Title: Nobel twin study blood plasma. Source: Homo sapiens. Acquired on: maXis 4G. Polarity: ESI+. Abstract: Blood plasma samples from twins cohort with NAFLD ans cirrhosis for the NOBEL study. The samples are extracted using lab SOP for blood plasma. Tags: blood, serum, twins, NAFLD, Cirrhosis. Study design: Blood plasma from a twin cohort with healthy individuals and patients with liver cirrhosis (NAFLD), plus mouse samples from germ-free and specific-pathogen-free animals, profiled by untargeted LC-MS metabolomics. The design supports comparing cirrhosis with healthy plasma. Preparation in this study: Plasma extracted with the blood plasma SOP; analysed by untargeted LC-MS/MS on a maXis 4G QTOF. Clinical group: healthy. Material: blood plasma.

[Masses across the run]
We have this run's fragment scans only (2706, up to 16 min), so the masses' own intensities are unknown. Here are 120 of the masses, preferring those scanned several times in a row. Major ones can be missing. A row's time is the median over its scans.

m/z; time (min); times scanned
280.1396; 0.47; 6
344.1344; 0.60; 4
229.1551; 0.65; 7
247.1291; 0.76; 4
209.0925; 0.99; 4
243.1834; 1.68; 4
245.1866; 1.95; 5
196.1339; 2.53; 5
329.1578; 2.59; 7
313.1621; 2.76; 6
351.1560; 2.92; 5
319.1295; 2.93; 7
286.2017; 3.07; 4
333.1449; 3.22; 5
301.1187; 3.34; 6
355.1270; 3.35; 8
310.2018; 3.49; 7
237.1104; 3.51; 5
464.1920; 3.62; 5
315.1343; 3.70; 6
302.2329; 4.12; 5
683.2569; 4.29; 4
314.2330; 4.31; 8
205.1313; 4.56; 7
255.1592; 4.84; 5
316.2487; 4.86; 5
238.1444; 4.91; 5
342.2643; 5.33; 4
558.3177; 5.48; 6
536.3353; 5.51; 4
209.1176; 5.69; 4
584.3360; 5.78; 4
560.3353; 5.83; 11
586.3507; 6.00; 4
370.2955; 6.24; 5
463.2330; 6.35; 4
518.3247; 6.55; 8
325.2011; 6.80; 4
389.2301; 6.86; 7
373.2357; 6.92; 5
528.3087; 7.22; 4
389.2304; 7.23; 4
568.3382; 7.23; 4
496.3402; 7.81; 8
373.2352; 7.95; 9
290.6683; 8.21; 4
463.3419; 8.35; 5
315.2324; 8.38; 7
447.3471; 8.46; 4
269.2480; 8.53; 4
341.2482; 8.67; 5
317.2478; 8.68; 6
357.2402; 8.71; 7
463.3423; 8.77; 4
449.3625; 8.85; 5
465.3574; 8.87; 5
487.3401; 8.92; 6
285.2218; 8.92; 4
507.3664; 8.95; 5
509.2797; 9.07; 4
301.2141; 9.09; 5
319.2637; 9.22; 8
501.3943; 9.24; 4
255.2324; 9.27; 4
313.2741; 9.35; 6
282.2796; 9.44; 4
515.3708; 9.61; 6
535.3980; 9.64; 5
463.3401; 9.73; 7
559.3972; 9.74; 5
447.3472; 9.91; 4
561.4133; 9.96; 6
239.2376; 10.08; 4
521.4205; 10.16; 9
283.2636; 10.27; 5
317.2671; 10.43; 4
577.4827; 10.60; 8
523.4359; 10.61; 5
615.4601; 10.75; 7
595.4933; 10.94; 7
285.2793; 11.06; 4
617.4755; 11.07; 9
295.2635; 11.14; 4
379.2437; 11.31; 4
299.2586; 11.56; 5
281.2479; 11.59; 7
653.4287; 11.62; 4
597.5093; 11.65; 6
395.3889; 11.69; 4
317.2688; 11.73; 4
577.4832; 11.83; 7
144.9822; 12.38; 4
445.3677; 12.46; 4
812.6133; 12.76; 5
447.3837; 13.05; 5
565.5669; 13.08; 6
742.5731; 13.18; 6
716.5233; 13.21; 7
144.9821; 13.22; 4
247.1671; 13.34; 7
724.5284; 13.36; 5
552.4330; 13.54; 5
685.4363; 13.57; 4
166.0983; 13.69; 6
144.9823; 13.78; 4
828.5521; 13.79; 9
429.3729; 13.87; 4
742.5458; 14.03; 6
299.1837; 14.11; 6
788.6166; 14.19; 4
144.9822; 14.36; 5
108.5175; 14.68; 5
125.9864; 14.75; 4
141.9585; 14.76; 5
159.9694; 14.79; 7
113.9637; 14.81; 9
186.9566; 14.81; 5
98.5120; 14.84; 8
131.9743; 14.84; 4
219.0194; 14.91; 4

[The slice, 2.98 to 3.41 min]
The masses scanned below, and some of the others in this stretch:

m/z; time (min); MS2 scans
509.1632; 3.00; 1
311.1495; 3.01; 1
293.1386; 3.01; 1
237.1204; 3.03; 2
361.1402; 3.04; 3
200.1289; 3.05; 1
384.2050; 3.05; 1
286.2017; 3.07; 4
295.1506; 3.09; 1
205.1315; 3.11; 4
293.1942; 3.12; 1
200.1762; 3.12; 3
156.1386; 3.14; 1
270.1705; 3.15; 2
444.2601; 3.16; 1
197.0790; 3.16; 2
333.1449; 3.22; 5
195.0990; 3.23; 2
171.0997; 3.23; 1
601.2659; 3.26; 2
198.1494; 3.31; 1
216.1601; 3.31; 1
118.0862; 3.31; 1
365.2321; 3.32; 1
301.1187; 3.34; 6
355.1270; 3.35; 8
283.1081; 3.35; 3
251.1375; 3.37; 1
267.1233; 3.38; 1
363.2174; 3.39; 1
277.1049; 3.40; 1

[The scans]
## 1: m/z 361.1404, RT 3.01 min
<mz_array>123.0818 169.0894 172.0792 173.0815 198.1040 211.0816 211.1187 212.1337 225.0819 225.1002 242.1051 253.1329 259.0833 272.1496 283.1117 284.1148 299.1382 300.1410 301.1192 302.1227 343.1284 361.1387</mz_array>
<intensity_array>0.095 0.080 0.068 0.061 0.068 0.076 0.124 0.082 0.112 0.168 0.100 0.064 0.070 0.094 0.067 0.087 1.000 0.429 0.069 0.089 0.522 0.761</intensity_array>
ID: Ion C18H21N2O6+, likely [M+H]+ of C18H20N2O6; structure open. A better scan would help confirm this.
Peak assignments:
  173.0815 C8H13O4+
  225.1002 C11H15NO4+•
  253.1329 C16H17N2O+
  299.1382 C17H19N2O3+
  301.1192 C16H17N2O4+
  343.1284 C18H19N2O5+
  361.1387 C18H21N2O6+ (precursor)

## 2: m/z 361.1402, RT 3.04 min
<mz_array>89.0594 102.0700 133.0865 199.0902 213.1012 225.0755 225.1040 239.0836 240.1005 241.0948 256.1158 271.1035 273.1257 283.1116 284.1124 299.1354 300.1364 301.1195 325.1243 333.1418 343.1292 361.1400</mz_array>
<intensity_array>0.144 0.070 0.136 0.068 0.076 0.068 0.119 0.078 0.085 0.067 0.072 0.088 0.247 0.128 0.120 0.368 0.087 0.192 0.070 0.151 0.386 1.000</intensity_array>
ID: Tentative composition C18H21N2O6+.

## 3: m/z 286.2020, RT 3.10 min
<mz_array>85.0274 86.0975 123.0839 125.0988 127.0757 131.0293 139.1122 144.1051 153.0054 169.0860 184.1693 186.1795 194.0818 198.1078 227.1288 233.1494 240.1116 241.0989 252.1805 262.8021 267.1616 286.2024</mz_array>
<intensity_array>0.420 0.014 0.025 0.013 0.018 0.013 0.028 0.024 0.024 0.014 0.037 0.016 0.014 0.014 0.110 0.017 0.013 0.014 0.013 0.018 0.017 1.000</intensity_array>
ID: Composition C15H28NO4+; not identified further.

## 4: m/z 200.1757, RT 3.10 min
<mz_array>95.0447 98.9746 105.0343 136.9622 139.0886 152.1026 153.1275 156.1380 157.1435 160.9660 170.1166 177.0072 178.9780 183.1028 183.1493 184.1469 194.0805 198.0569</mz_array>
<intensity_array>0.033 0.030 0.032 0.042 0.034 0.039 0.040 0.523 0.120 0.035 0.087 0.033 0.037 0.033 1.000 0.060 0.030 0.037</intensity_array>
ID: Ion C10H22N3O+, likely [M+H]+ of C10H21N3O; structure open. A better scan would help confirm this.
Peak assignments:
  156.1380 C9H18NO+
  183.1493 C10H19N2O+

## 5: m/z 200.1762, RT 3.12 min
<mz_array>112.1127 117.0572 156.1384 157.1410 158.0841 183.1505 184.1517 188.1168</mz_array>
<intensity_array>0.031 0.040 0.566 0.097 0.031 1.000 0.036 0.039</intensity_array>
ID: Composition C10H22N3O+; not identified further. A better scan would help confirm this.

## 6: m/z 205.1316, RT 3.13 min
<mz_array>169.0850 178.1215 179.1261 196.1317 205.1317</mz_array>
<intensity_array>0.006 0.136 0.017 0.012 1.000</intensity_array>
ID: Composition C10H18N2NaO+; not identified further. A better scan would help confirm this.

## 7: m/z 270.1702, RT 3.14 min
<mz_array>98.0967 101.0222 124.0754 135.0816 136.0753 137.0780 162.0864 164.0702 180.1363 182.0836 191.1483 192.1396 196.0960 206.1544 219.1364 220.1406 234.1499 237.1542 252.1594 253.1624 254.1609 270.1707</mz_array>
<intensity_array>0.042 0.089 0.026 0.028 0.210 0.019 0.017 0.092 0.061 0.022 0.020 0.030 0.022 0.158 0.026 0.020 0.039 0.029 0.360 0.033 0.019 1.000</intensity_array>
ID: Tentative formulas, best first: C14H24NO4+, score 0.95. Top candidate: [M+H]+ of C14H23NO4. Assuming C14H24NO4+: assigned product ions: 252.1594 C14H22NO3+, 234.1499 C14H20NO2+, 206.1544 C13H20NO+, 136.0753 C8H10NO+, 135.0816 C9H11O+, 124.0754 C7H10NO+, 98.0967 C6H12N+. Neutral losses: H2O to 252.1594, 2 H2O to 234.1499, CH2O2 + H2O to 206.1544.

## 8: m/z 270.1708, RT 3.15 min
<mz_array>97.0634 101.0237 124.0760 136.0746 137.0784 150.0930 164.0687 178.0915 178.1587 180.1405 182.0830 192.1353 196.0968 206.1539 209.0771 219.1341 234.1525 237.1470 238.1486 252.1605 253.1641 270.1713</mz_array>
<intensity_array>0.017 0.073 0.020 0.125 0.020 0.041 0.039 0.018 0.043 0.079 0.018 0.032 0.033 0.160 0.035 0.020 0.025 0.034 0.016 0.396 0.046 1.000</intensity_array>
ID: Neutral losses: H2O to 252.1605, CH2O2 + H2O to 206.1539. Low-mass fragments fit 124.0760 C7H10NO+, 101.0237 C4H5O3+.

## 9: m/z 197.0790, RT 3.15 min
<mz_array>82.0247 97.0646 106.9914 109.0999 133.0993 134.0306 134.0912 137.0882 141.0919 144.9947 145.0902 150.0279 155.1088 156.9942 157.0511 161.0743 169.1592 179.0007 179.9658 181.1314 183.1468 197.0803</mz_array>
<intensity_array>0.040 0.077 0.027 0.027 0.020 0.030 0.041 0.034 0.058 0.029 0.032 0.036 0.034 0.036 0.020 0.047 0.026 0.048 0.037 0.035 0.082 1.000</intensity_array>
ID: Unknown.

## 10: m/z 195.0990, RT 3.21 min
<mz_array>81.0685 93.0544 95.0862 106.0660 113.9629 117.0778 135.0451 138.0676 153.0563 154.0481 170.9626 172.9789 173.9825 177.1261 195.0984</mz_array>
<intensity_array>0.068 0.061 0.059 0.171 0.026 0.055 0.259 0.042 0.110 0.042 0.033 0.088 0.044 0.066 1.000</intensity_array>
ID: Tentative composition C9H16NaO3+. A better scan would help confirm this.

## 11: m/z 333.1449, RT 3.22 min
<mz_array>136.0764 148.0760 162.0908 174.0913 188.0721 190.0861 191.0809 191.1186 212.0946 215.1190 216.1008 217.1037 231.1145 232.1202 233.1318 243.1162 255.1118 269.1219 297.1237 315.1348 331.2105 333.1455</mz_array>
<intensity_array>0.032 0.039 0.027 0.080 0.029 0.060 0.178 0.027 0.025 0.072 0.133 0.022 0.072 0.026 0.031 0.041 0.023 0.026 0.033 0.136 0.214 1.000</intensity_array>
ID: Ion C17H21N2O5+, likely [M+H]+ of C17H20N2O5; structure open.
Peak assignments:
  136.0764 C8H10NO+
  148.0760 C9H10NO+
  162.0908 C10H12NO+
  174.0913 C11H12NO+
  190.0861 C11H12NO2+
  191.0809 C10H11N2O2+
  191.1186 C11H15N2O+
  212.0946 C13H12N2O+•
  215.1190 C13H15N2O+
  297.1237 C17H17N2O3+
  315.1348 C17H19N2O4+
  333.1455 C17H21N2O5+ (precursor)

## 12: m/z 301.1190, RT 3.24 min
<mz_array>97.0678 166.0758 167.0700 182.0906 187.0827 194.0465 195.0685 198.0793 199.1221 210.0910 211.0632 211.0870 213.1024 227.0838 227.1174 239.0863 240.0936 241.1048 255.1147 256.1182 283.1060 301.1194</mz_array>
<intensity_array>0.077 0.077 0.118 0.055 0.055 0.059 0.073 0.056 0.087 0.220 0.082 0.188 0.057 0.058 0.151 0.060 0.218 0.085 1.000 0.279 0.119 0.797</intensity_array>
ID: Tentative composition C16H17N2O4+. A better scan would help confirm this.

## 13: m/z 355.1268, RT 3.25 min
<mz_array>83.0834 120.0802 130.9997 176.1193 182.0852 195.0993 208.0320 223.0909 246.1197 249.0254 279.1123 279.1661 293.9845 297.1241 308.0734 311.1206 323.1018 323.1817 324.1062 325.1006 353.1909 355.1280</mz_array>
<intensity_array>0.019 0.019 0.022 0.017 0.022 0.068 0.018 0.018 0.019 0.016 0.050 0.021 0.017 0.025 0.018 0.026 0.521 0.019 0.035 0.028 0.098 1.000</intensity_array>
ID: Tentative composition C17H20N2NaO5+.
Peak assignments:
  195.0993 C9H16NaO3+
  279.1123 C17H15N2O2+
  297.1241 C17H17N2O3+
  323.1018 C16H16N2NaO4+
  355.1280 C17H20N2NaO5+ (precursor)

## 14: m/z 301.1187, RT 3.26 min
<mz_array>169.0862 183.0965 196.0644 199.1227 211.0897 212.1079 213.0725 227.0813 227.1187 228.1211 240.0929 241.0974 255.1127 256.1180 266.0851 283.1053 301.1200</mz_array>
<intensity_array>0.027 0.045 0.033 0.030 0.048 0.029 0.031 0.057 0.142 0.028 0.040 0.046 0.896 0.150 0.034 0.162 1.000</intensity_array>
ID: Composition C16H17N2O4+; not identified further. A better scan would help confirm this.
Peak assignments:
  227.0813 C13H11N2O2+
  227.1187 C14H15N2O+
  241.0974 C14H13N2O2+
  255.1127 C15H15N2O2+
  301.1200 C16H17N2O4+ (precursor)

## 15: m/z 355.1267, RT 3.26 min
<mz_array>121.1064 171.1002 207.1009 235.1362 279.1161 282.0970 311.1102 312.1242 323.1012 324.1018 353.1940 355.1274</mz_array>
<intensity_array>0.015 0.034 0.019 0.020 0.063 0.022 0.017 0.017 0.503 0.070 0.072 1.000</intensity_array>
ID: Ion C17H20N2NaO5+, likely [M+Na]+ of C17H20N2O5; structure open. This ion alone may not settle the call.
Peak assignments:
  323.1012 C16H16N2NaO4+
  355.1274 C17H20N2NaO5+ (precursor)

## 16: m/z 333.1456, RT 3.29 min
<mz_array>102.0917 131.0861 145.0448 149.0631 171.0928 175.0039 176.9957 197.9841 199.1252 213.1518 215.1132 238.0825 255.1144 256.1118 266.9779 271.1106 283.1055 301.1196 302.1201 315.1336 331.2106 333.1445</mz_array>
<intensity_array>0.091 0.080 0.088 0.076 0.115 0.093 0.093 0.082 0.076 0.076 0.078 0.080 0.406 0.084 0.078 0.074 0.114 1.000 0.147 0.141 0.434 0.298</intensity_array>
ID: Ion C17H21N2O5+, likely [M+H]+ of C17H20N2O5; structure open. A better scan would help confirm this.
Peak assignments:
  102.0917 C5H12NO+
  131.0861 C10H11+
  171.0928 C11H11N2+
  301.1196 C16H17N2O4+
  315.1336 C17H19N2O4+

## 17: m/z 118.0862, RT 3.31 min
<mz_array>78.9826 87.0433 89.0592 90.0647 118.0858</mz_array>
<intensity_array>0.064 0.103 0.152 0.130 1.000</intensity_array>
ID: Composition C5H12NO2+; not identified further.
Peak assignments:
  87.0433 C4H7O2+
  89.0592 C4H9O2+
  118.0858 C5H12NO2+ (precursor)

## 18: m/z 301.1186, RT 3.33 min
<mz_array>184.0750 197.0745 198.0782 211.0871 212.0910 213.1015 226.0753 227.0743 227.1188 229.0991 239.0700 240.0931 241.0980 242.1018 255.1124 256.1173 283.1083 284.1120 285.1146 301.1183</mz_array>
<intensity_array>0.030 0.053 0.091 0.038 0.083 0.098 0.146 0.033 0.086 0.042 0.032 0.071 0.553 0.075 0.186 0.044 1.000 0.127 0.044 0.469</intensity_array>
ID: Ion C16H17N2O4+, likely [M+H]+ of C16H16N2O4; structure open.
Peak assignments:
  212.0910 C10H14NO4+
  227.1188 C14H15N2O+
  241.0980 C14H13N2O2+
  255.1124 C15H15N2O2+
  283.1083 C16H15N2O3+
  301.1183 C16H17N2O4+ (precursor)

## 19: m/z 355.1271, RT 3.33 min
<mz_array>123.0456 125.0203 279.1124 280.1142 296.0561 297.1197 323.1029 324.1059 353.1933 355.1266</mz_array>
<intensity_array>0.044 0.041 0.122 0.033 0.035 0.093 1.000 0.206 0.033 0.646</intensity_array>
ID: Tentative composition C17H20N2NaO5+. This ion alone may not settle the call.

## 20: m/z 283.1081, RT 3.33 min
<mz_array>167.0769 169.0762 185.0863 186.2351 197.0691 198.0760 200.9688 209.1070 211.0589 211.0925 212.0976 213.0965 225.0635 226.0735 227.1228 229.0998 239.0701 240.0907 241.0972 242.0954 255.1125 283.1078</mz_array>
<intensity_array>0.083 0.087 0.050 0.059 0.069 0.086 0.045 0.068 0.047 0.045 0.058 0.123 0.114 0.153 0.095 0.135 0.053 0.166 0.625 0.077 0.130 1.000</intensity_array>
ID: Comes out with scan 18, and together they fit one molecule, C16H16N2O4, as [M+H]+ there and [M+H-H2O]+ here. That would make the ion C16H15N2O3+.
Peak assignments:
  169.0762 C11H9N2+
  209.1070 C14H13N2+
  226.0735 C13H10N2O2+•
  239.0701 C15H11O3+
  241.0972 C14H13N2O2+
  255.1125 C15H15N2O2+
  283.1078 C16H15N2O3+ (precursor)

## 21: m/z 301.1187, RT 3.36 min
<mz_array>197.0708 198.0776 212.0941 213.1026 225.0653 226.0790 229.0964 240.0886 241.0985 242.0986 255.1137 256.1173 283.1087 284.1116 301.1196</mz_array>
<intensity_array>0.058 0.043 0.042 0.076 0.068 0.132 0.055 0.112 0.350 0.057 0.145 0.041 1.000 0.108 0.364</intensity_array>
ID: Ion C16H17N2O4+, likely [M+H]+ of C16H16N2O4; structure open.
Peak assignments:
  197.0708 C12H9N2O+
  213.1026 C13H13N2O+
  225.0653 C13H9N2O2+
  229.0964 C13H13N2O2+
  240.0886 C14H12N2O2+•
  255.1137 C15H15N2O2+
  283.1087 C16H15N2O3+
  301.1196 C16H17N2O4+ (precursor)

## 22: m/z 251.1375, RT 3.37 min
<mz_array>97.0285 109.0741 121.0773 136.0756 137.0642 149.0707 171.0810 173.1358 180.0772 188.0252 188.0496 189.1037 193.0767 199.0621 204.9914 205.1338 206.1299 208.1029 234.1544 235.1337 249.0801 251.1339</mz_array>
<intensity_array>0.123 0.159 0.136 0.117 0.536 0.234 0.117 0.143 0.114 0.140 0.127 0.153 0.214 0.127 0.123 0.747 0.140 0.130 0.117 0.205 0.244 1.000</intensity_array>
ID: Low-mass fragments fit 136.0756 C8H10NO+, 97.0285 C5H5O2+. Commonly read as 136.0756 (tyrosine immonium), though other structures fit.

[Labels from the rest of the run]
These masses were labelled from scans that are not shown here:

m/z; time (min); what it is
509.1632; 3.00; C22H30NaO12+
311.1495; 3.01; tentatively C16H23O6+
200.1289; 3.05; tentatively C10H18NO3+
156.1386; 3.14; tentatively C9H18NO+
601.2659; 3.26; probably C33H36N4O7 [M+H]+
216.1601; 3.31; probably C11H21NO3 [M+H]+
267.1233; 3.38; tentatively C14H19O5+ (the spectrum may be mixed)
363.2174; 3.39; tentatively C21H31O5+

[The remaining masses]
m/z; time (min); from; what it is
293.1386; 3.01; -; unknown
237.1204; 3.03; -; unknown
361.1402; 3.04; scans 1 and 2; probably C18H20N2O6 [M+H]+
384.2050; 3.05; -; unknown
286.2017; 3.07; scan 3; probably C15H28NO4+
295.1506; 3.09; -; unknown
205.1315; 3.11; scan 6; probably C10H18N2NaO+
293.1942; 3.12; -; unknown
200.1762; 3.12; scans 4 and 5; probably C10H21N3O [M+H]+
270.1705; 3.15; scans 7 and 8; unknown
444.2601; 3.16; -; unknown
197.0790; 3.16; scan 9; unknown
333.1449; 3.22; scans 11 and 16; probably C17H20N2O5 [M+H]+
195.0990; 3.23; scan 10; tentatively C9H16NaO3+
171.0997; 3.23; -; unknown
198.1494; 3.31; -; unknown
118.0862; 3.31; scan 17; C5H12NO2+
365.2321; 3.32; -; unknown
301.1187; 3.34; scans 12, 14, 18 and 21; probably C16H16N2O4 [M+H]+
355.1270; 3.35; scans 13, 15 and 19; probably C17H20N2O5 [M+Na]+
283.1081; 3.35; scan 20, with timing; probably [M+H-H2O]+ of the molecule that gives 301.1187 (C16H16N2O4)
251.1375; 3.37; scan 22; unknown
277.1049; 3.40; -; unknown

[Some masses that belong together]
- At 3.34 min, 2 masses probably come from one molecule, C16H16N2O4: 301.1187 [M+H]+ and 283.1081 [M+H-H2O]+.